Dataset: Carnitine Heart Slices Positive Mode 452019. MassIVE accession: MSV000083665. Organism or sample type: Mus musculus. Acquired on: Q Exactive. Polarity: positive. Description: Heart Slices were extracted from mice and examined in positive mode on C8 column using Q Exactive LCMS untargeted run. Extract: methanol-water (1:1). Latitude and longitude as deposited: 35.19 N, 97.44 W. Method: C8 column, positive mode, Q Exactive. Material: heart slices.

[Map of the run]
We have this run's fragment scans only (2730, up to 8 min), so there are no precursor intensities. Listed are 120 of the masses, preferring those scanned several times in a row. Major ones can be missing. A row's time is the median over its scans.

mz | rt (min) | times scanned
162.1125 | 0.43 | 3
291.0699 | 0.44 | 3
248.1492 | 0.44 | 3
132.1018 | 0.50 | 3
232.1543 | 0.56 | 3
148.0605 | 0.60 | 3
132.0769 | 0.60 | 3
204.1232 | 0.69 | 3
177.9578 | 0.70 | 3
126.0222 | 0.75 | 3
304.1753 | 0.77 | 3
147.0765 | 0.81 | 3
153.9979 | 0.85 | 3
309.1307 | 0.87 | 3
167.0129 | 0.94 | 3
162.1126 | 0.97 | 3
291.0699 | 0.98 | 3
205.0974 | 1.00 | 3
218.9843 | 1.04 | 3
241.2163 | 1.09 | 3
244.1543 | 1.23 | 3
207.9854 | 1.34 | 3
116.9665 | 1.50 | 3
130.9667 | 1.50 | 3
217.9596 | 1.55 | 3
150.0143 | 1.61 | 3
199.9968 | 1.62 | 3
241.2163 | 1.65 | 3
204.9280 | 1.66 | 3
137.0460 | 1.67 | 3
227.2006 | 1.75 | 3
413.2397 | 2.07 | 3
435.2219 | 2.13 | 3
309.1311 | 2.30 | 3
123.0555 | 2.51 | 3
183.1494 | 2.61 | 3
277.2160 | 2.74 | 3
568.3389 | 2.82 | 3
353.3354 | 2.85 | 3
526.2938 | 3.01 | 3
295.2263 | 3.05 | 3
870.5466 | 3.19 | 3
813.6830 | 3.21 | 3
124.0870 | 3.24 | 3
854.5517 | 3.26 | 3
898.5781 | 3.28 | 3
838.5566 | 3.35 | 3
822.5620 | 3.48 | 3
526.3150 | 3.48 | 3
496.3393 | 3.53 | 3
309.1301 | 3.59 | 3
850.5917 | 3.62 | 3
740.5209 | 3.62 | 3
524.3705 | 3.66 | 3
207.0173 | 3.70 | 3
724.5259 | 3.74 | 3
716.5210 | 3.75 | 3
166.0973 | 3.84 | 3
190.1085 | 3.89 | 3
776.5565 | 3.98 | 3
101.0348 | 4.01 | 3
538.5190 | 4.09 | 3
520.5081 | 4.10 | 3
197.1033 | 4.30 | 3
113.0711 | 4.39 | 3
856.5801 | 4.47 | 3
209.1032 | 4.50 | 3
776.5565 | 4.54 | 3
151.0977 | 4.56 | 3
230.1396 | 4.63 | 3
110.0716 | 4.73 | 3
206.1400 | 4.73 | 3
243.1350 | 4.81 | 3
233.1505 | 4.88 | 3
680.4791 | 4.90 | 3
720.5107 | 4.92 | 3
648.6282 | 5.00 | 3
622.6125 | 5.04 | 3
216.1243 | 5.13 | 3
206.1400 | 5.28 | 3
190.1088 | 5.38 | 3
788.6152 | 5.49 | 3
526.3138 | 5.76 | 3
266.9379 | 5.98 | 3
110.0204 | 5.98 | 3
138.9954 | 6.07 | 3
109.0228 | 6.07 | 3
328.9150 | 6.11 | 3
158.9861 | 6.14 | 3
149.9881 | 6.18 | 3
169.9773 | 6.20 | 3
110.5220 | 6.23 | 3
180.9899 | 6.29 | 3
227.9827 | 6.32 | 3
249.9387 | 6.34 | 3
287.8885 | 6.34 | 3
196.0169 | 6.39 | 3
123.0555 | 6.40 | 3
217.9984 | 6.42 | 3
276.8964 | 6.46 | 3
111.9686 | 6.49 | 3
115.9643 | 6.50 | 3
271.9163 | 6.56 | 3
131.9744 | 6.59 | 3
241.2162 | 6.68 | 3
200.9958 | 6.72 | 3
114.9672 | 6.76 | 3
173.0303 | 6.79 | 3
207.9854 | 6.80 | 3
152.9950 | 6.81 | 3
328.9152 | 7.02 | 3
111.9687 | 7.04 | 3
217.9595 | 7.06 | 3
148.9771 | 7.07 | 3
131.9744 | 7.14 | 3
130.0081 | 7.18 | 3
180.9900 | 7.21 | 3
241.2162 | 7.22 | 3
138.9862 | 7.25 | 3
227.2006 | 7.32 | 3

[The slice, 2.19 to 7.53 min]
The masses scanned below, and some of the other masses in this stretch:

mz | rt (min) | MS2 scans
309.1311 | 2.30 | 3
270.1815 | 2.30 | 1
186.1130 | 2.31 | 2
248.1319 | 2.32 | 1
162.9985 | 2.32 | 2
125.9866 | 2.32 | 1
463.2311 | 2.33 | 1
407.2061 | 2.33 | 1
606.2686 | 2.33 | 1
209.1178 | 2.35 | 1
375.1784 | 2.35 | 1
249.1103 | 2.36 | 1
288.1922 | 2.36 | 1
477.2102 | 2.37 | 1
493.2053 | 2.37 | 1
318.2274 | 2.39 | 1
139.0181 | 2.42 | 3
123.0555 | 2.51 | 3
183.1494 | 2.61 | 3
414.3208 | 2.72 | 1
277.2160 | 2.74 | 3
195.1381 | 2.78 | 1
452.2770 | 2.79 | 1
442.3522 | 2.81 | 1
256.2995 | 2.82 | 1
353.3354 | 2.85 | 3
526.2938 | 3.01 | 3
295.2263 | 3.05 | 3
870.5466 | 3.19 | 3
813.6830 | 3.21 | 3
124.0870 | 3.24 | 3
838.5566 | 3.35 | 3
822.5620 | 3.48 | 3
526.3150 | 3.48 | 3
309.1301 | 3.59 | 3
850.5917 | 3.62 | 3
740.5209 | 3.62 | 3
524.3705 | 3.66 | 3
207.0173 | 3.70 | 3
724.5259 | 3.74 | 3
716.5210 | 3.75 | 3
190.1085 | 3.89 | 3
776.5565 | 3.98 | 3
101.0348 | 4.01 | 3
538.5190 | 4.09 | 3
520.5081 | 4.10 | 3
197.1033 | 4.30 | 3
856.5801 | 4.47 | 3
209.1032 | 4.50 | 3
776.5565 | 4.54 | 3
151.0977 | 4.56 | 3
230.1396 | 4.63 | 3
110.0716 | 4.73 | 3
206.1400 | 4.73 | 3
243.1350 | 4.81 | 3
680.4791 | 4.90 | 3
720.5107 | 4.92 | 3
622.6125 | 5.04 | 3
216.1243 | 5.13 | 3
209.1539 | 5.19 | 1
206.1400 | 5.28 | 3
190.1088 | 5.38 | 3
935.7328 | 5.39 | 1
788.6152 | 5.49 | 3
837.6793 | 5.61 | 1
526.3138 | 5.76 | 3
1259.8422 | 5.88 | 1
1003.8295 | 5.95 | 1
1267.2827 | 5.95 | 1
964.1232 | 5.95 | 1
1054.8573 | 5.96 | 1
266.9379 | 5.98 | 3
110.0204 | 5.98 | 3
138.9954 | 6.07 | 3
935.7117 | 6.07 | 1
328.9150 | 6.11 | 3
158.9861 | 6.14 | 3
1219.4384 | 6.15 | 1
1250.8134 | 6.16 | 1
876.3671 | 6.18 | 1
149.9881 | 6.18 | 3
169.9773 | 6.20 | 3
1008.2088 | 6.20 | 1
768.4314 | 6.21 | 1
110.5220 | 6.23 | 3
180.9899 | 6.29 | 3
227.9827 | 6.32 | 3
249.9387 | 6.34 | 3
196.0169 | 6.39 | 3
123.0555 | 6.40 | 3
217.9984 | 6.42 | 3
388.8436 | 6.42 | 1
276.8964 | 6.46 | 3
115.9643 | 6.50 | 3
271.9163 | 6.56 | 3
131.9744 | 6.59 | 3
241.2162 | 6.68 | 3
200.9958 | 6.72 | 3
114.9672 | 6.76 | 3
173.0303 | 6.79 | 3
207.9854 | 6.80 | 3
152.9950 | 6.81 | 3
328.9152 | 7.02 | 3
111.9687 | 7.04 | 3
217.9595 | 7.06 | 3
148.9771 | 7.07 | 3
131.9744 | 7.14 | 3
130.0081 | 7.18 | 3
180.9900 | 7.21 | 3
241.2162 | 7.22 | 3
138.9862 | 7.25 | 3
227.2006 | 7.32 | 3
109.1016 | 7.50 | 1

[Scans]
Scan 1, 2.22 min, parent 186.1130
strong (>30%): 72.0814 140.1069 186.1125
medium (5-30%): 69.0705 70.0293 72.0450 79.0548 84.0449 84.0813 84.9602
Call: Ion C9H16NO3+, likely [M+H]+ of C9H15NO3; structure open.
Annotated peaks:
m/z 186.1125 precursor
m/z 140.1069 C8H14NO+ (CH2O2 lost)
m/z 84.0813 C5H10N+
m/z 84.0449 C4H6NO+
m/z 79.0548 C6H7+
m/z 72.0814 C4H10N+
m/z 72.0450 C3H6NO+
m/z 70.0293 C3H4NO+
m/z 69.0705 C5H9+

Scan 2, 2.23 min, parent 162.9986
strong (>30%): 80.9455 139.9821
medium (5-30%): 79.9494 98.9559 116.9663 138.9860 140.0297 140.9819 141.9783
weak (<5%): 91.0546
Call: Reads as inorganic or metal-containing ion. A better scan would help confirm this.

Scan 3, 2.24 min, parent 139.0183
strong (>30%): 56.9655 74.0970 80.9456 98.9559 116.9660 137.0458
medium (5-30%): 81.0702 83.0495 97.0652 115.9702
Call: Reads as inorganic or metal-containing ion. A better scan would help confirm this.

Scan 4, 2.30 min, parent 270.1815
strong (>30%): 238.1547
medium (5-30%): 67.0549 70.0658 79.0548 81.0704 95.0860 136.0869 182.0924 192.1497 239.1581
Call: Fragments with one fitting formula: 136.0869 C7H10N3+, 95.0860 C7H11+, 81.0704 C6H9+, 79.0548 C6H7+, 70.0658 C4H8N+, 67.0549 C5H7+. Formula candidates: C13H24N3O3+, score 0.12. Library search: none.

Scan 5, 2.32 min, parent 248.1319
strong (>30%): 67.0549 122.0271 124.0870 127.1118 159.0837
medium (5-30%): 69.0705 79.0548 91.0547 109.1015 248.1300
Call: Ion formula probably C11H22NO3S+. A better scan would help confirm this.
Possible structures for C11H21NO3S [M+H]+ (probability):
0.10 CCCCCC(=O)CCSCC(N)C(=O)O (in silico)
0.90 something else
Annotated peaks:
m/z 248.1300 precursor
m/z 159.0837 C8H15OS+ (C3H7NO2 lost)
m/z 127.1118 C8H15O+
m/z 122.0271 C3H8NO2S+
m/z 109.1015 C8H13+
m/z 91.0547 C7H7+
m/z 79.0548 C6H7+
m/z 69.0705 C5H9+
m/z 67.0549 C5H7+

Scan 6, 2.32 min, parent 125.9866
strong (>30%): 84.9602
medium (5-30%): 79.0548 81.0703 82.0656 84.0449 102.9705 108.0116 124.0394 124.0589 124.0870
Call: No confident formula. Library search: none.

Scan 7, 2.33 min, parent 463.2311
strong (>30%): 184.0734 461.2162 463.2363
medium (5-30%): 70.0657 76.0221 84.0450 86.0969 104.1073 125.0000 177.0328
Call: Fragments with one fitting formula: 104.1073 C5H14NO+, 86.0969 C5H12N+, 84.0450 C4H6NO+, 70.0657 C4H8N+. Possible markers: 104.1073 (choline), 84.0450 (glutamate or glutamine fragment), 70.0657 (proline immonium). No confident formula. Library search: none.

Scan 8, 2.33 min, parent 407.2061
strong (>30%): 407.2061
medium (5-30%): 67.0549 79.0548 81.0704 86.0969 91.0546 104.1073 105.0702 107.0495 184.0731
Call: Fragments with one fitting formula: 107.0495 C7H7O+, 105.0702 C8H9+, 104.1073 C5H14NO+, 91.0546 C7H7+, 86.0969 C5H12N+, 81.0704 C6H9+, 79.0548 C6H7+, 67.0549 C5H7+. Possible markers: 104.1073 (choline), 91.0546 (benzyl or tropylium). No confident formula. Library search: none.

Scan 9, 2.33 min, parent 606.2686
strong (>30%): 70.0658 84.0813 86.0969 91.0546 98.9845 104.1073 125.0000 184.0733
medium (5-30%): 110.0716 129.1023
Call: Fragments with one fitting formula: 110.0716 C5H8N3+, 104.1073 C5H14NO+, 91.0546 C7H7+, 86.0969 C5H12N+, 84.0813 C5H10N+, 70.0658 C4H8N+. Possible markers: 110.0716 (histidine immonium), 104.1073 (choline), 91.0546 (benzyl or tropylium). No confident formula. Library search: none.

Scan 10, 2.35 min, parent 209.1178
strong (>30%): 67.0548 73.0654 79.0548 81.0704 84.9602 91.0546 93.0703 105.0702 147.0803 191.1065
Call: Composition C12H17O3+; not identified further. A better scan would help confirm this.
Annotated peaks:
m/z 191.1065 C12H15O2+ (H2O lost)
m/z 147.0803 C10H11O+ (C2H6O2 lost)
m/z 105.0702 C8H9+
m/z 93.0703 C7H9+
m/z 91.0546 C7H7+
m/z 81.0704 C6H9+
m/z 79.0548 C6H7+
m/z 73.0654 C4H9O+
m/z 67.0548 C5H7+

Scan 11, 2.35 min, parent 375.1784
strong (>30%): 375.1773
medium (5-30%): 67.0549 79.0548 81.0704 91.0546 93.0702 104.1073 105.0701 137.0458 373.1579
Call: Fragments with one fitting formula: 105.0701 C8H9+, 104.1073 C5H14NO+, 93.0702 C7H9+, 91.0546 C7H7+, 81.0704 C6H9+, 79.0548 C6H7+, 67.0549 C5H7+. Possible markers: 104.1073 (choline), 91.0546 (benzyl or tropylium). No confident formula. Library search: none.

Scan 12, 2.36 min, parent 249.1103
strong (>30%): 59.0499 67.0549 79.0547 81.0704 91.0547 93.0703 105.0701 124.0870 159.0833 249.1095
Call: Ion formula probably C12H18NaO4+. This ion alone may not settle the call.
Annotated peaks:
m/z 249.1095 precursor
m/z 105.0701 C8H9+
m/z 93.0703 C7H9+
m/z 91.0547 C7H7+
m/z 81.0704 C6H9+
m/z 79.0547 C6H7+
m/z 67.0549 C5H7+
m/z 59.0499 C3H7O+

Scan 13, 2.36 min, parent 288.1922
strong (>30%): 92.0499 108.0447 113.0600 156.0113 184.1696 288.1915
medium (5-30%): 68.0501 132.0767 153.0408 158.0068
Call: Fragments with one fitting formula: 113.0600 C6H9O2+, 108.0447 C6H6NO+, 92.0499 C6H6N+, 68.0501 C4H6N+. No confident formula. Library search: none.

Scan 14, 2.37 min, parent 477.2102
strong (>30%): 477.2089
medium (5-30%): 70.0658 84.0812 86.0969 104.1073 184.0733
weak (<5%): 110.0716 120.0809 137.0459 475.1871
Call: Fragments with one fitting formula: 120.0809 C8H10N+, 110.0716 C5H8N3+, 104.1073 C5H14NO+, 86.0969 C5H12N+, 84.0812 C5H10N+, 70.0658 C4H8N+. Possible markers: 120.0809 (phenylalanine immonium), 110.0716 (histidine immonium), 104.1073 (choline). Formula candidates: C24H30N4NaO5+, score 0.09. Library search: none.

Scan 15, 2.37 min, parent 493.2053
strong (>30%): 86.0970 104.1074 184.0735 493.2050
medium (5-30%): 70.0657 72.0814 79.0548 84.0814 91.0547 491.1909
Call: Fragments with one fitting formula: 104.1074 C5H14NO+, 91.0547 C7H7+, 86.0970 C5H12N+, 84.0814 C5H10N+, 79.0548 C6H7+, 72.0814 C4H10N+, 70.0657 C4H8N+. Possible markers: 104.1074 (choline), 91.0547 (benzyl or tropylium), 84.0814 (lysine or pipecolate immonium). Formula candidates: C24H30N4NaO6+, score 0.09. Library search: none.

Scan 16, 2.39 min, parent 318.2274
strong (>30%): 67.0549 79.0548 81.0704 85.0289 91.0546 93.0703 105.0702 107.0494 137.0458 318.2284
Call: Tentatively the lipid CAR 9:0;O (C16H31NO5, [M+H]+).
Annotated peaks:
m/z 318.2284 precursor
m/z 137.0458 C4H9O5+
m/z 107.0494 C7H7O+
m/z 105.0702 C8H9+
m/z 93.0703 C7H9+
m/z 91.0546 C7H7+
m/z 85.0289 C4H5O2+
m/z 81.0704 C6H9+
m/z 79.0548 C6H7+
m/z 67.0549 C5H7+

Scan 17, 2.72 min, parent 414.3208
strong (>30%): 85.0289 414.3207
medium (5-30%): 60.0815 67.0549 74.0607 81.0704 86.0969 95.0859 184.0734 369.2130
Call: Level 3: CAR 16:1;O | C23H43NO5 | [M+H]+. Only the carbons, unsaturation and extra oxygens of the chain are known.
Annotated peaks:
m/z 414.3207 precursor
m/z 95.0859 C7H11+
m/z 86.0969 C5H12N+
m/z 85.0289 C4H5O2+
m/z 81.0704 C6H9+
m/z 74.0607 C3H8NO+
m/z 67.0549 C5H7+
m/z 60.0815 C3H10N+

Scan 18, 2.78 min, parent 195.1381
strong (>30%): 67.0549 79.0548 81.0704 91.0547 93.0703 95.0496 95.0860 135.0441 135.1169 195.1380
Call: Composition C12H19O2+; not identified further.
Annotated peaks:
m/z 195.1380 precursor
m/z 135.1169 C10H15+ (C2H4O2 lost)
m/z 95.0860 C7H11+
m/z 95.0496 C6H7O+
m/z 93.0703 C7H9+
m/z 91.0547 C7H7+
m/z 81.0704 C6H9+
m/z 79.0548 C6H7+
m/z 67.0549 C5H7+

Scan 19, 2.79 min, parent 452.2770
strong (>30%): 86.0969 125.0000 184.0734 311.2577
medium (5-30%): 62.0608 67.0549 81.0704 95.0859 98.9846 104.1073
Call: Comes out with scan 17, and together they fit one molecule, C23H43NO5, as [M+H]+ there and [M+K]+ here. Without that clue: Composition C21H43NO7P+; not identified further. Class: Glycerophospholipids.
Annotated peaks:
m/z 311.2577 C19H35O3+
m/z 184.0734 C5H15NO4P+
m/z 125.0000 C2H6O4P+
m/z 104.1073 C5H14NO+
m/z 98.9846 H4O4P+
m/z 95.0859 C7H11+
m/z 86.0969 C5H12N+
m/z 81.0704 C6H9+
m/z 67.0549 C5H7+
m/z 62.0608 C2H8NO+

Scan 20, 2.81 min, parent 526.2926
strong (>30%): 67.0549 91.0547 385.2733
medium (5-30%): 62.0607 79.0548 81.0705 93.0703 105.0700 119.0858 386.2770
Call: Lipid: LPE 22:6 (C27H44NO7P, [M+H]+). The chain is known only by its carbons and double bonds.
Annotated peaks:
m/z 119.0858 C9H11+
m/z 105.0700 C8H9+
m/z 93.0703 C7H9+
m/z 91.0547 C7H7+
m/z 81.0705 C6H9+
m/z 79.0548 C6H7+
m/z 67.0549 C5H7+
m/z 62.0607 C2H8NO+

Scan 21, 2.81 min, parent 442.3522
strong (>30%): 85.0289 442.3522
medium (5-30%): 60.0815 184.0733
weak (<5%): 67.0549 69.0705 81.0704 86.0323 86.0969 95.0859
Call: CAR 18:1;O, C25H47NO5, [M+H]+; acylcarnitine by its class-specific fragments. The places of the oxygens and of any double bond are not determined.
Annotated peaks:
m/z 442.3522 precursor
m/z 95.0859 C7H11+
m/z 86.0969 C5H12N+
m/z 85.0289 C4H5O2+
m/z 81.0704 C6H9+
m/z 60.0815 C3H10N+

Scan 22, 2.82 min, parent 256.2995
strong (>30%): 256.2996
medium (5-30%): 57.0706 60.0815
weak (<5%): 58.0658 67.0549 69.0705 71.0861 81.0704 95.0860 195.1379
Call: Composition C17H38N+; not identified further.
Annotated peaks:
m/z 256.2996 precursor
m/z 71.0861 C5H11+
m/z 69.0705 C5H9+
m/z 57.0706 C4H9+

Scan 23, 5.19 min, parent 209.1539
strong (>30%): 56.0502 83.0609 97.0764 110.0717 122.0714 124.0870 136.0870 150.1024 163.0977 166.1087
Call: Fragments with one fitting formula: 150.1024 C8H12N3+, 136.0870 C7H10N3+. No confident formula. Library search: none.

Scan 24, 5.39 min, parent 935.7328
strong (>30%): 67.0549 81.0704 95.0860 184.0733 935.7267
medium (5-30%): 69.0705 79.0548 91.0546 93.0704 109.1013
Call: Fragments with one fitting formula: 109.1013 C8H13+, 95.0860 C7H11+, 93.0704 C7H9+, 91.0546 C7H7+, 81.0704 C6H9+, 79.0548 C6H7+, 69.0705 C5H9+, 67.0549 C5H7+. Possible markers: 91.0546 (benzyl or tropylium). No confident formula. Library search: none.

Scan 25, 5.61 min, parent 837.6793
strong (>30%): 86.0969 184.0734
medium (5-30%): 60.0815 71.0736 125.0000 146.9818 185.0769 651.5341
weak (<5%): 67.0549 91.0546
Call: Fragments with one fitting formula: 86.0969 C5H12N+, 60.0815 C3H10N+. No confident formula. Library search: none.

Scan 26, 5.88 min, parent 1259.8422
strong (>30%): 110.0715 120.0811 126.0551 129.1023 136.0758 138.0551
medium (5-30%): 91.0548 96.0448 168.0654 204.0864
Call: Fragments with one fitting formula: 120.0811 C8H10N+, 110.0715 C5H8N3+, 96.0448 C5H6NO+, 91.0548 C7H7+. Possible markers: 120.0811 (phenylalanine immonium), 110.0715 (histidine immonium). No confident formula. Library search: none.

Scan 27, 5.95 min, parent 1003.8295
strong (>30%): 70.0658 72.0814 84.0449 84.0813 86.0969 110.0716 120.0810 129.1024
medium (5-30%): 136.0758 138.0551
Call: Fragments with one fitting formula: 120.0810 C8H10N+, 110.0716 C5H8N3+, 86.0969 C5H12N+, 84.0813 C5H10N+, 84.0449 C4H6NO+, 72.0814 C4H10N+, 70.0658 C4H8N+. Possible markers: 120.0810 (phenylalanine immonium), 110.0716 (histidine immonium), 84.0813 (lysine or pipecolate immonium). No confident formula. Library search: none.

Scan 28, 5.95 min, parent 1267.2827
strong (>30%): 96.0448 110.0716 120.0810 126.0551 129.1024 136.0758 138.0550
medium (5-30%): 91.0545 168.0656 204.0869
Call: Fragments with one fitting formula: 126.0551 C6H8NO2+, 120.0810 C8H10N+, 110.0716 C5H8N3+, 96.0448 C5H6NO+, 91.0545 C7H7+. Possible markers: 120.0810 (phenylalanine immonium), 110.0716 (histidine immonium), 91.0545 (benzyl or tropylium). No confident formula. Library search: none.

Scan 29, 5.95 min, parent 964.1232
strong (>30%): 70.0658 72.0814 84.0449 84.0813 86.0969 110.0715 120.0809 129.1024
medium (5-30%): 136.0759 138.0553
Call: Fragments with one fitting formula: 138.0553 C7H8NO2+, 120.0809 C8H10N+, 110.0715 C5H8N3+, 86.0969 C5H12N+, 84.0813 C5H10N+, 84.0449 C4H6NO+, 72.0814 C4H10N+, 70.0658 C4H8N+. Possible markers: 120.0809 (phenylalanine immonium), 110.0715 (histidine immonium), 84.0813 (lysine or pipecolate immonium). No confident formula. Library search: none.

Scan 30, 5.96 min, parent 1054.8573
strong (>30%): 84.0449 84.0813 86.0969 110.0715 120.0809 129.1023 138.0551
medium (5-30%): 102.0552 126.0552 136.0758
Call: Fragments with one fitting formula: 126.0552 C6H8NO2+, 120.0809 C8H10N+, 110.0715 C5H8N3+, 102.0552 C4H8NO2+, 86.0969 C5H12N+, 84.0813 C5H10N+, 84.0449 C4H6NO+. Possible markers: 120.0809 (phenylalanine immonium), 110.0715 (histidine immonium), 84.0813 (lysine or pipecolate immonium). No confident formula. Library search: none.

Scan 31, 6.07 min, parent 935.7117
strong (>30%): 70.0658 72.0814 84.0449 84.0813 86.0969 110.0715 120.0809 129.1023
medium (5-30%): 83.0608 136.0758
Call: Fragments with one fitting formula: 120.0809 C8H10N+, 110.0715 C5H8N3+, 86.0969 C5H12N+, 84.0813 C5H10N+, 84.0449 C4H6NO+, 83.0608 C4H7N2+, 72.0814 C4H10N+, 70.0658 C4H8N+. Possible markers: 120.0809 (phenylalanine immonium), 110.0715 (histidine immonium), 86.0969 (leucine or isoleucine immonium). No confident formula. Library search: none.

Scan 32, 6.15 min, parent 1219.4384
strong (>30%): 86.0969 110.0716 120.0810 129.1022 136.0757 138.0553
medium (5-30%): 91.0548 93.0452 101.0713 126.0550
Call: Fragments with one fitting formula: 138.0553 C7H8NO2+, 120.0810 C8H10N+, 110.0716 C5H8N3+, 101.0713 C4H9N2O+, 93.0452 C5H5N2+, 91.0548 C7H7+, 86.0969 C5H12N+. Possible markers: 120.0810 (phenylalanine immonium), 110.0716 (histidine immonium), 91.0548 (benzyl or tropylium). No confident formula. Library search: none.

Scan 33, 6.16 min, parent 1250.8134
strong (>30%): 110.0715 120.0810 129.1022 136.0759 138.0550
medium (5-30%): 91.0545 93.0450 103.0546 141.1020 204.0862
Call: Fragments with one fitting formula: 120.0810 C8H10N+, 110.0715 C5H8N3+, 103.0546 C8H7+, 93.0450 C5H5N2+, 91.0545 C7H7+. Possible markers: 120.0810 (phenylalanine immonium), 110.0715 (histidine immonium), 91.0545 (benzyl or tropylium). No confident formula. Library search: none.

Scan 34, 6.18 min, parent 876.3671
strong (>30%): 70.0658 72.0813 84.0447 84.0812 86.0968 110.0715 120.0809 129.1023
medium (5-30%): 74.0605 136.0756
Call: Fragments with one fitting formula: 120.0809 C8H10N+, 110.0715 C5H8N3+, 86.0968 C5H12N+, 84.0812 C5H10N+, 84.0447 C4H6NO+, 74.0605 C3H8NO+, 72.0813 C4H10N+, 70.0658 C4H8N+. Possible markers: 120.0809 (phenylalanine immonium), 110.0715 (histidine immonium), 86.0968 (leucine or isoleucine immonium). No confident formula. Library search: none.

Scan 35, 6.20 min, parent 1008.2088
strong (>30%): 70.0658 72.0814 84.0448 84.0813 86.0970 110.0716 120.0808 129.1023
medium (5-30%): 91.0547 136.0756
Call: Fragments with one fitting formula: 120.0808 C8H10N+, 110.0716 C5H8N3+, 91.0547 C7H7+, 86.0970 C5H12N+, 84.0813 C5H10N+, 84.0448 C4H6NO+, 72.0814 C4H10N+, 70.0658 C4H8N+. Possible markers: 120.0808 (phenylalanine immonium), 110.0716 (histidine immonium), 84.0813 (lysine or pipecolate immonium). No confident formula. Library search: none.

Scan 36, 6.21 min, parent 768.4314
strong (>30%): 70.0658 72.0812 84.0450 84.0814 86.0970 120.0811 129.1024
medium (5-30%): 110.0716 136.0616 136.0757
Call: Fragments with one fitting formula: 129.1024 C6H13N2O+, 120.0811 C8H10N+, 110.0716 C5H8N3+, 86.0970 C5H12N+, 84.0814 C5H10N+, 84.0450 C4H6NO+, 72.0812 C4H10N+, 70.0658 C4H8N+. Possible markers: 120.0811 (phenylalanine immonium), 110.0716 (histidine immonium), 86.0970 (leucine or isoleucine immonium). No confident formula. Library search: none.

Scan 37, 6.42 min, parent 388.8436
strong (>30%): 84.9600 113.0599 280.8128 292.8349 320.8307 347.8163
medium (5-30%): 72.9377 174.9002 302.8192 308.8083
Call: Reads as inorganic or metal-containing ion.

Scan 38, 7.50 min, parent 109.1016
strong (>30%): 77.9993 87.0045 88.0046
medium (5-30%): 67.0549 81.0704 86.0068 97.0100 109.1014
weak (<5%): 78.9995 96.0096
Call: Ion formula probably C8H13+. Possibly formed in the source. Much of the strong signal is not assigned to this ion.

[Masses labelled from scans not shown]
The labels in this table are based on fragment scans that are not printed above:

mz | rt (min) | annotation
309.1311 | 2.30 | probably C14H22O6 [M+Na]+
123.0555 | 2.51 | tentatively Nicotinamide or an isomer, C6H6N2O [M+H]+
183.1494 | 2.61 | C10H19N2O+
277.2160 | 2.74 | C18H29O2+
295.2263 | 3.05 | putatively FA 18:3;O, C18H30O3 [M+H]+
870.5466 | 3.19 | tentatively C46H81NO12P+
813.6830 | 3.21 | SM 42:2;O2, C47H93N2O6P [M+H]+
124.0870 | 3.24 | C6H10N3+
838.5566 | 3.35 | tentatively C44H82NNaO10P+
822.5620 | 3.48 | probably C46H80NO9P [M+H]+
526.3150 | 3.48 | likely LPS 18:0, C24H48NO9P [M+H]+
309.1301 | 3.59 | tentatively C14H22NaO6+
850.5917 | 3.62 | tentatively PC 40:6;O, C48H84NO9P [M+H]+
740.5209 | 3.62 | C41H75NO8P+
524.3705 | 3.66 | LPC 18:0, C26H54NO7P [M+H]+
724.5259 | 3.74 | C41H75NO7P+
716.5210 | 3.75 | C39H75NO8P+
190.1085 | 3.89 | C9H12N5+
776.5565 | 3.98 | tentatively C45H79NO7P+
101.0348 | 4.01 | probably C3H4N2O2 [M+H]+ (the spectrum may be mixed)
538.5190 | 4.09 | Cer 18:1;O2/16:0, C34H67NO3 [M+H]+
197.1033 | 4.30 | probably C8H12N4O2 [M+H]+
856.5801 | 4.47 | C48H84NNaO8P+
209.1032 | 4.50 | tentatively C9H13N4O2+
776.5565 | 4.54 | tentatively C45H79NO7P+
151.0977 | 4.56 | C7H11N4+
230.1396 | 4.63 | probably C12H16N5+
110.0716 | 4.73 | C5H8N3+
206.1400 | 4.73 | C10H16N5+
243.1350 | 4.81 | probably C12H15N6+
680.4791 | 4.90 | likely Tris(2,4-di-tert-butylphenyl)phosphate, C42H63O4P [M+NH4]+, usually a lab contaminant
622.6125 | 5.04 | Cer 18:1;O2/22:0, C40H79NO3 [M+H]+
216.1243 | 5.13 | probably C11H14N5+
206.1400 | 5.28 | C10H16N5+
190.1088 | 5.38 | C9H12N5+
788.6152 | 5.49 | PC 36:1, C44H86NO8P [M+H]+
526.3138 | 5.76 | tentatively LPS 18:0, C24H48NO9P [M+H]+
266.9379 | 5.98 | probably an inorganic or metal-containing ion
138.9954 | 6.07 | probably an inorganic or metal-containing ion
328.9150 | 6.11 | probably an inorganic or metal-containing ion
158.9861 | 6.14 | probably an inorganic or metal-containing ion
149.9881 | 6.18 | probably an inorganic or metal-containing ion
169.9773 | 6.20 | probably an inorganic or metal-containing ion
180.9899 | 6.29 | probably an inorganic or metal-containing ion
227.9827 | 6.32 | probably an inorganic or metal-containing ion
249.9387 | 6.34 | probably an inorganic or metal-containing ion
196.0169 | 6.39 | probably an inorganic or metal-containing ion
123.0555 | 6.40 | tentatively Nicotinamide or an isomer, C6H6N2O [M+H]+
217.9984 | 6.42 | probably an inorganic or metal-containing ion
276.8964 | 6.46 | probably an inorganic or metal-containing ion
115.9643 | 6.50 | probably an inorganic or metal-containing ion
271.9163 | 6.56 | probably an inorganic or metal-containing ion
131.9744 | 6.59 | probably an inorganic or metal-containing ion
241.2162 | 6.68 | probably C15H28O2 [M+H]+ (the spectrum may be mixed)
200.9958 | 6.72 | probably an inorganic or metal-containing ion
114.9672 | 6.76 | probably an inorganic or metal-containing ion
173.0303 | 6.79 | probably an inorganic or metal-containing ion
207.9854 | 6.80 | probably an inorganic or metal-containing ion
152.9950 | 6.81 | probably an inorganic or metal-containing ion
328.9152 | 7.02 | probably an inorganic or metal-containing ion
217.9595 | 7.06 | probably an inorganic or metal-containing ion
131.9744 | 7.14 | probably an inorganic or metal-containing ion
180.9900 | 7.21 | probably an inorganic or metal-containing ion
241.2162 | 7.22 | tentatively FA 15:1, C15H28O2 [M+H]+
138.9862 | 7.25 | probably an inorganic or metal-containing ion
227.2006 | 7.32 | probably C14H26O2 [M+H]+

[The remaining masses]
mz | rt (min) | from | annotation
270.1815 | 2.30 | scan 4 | not assigned
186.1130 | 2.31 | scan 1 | probably C9H15NO3 [M+H]+
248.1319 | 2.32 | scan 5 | tentatively C11H22NO3S+
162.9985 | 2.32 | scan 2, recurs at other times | probably an inorganic or metal-containing ion (perhaps background, or a peak's tail)
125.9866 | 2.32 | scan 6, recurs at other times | not assigned (perhaps background, or a peak's tail)
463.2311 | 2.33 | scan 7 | not assigned
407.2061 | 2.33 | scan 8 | not assigned
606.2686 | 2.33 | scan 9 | not assigned
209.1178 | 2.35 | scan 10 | probably C12H17O3+
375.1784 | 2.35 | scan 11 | not assigned
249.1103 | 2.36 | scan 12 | tentatively C12H18NaO4+
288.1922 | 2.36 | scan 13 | not assigned
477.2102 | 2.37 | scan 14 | not assigned
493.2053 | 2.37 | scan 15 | not assigned
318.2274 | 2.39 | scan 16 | tentatively CAR 9:0;O, C16H31NO5 [M+H]+
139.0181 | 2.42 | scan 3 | probably an inorganic or metal-containing ion
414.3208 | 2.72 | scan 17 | CAR 16:1;O, C23H43NO5 [M+H]+
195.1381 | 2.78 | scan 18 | C12H19O2+
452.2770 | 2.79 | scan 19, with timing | C21H43NO7P+, though it may just be [M+K]+ of the molecule that gives 414.3208 (CAR 16:1;O)
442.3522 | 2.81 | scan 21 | CAR 18:1;O, C25H47NO5 [M+H]+
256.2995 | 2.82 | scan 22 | C17H38N+
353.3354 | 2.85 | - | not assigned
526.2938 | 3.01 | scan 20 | LPE 22:6, C27H44NO7P [M+H]+
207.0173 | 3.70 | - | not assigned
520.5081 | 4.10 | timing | probably [M+H-H2O]+ of the molecule that gives 538.5190 (Cer 18:1;O2/16:0)
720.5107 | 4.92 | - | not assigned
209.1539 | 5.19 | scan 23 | not assigned
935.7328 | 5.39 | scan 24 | not assigned
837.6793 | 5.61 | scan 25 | not assigned
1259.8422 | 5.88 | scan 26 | not assigned
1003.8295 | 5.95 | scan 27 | not assigned
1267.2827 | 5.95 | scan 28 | not assigned
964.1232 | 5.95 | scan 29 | not assigned
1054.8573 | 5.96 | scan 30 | not assigned
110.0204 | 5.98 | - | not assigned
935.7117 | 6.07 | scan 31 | not assigned
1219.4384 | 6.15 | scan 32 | not assigned
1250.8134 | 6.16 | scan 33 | not assigned
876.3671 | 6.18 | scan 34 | not assigned
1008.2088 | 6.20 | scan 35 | not assigned
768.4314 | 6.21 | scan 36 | not assigned
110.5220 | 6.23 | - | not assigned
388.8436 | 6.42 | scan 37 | probably an inorganic or metal-containing ion
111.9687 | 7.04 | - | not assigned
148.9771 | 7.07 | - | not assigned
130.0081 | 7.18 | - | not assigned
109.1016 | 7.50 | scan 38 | tentatively C8H13+ (the spectrum may be mixed)

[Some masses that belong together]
- At 4.09 min, 2 masses probably come from one molecule, Cer 18:1;O2/16:0 (C34H67NO3): 538.5190 [M+H]+ and 520.5081 [M+H-H2O]+.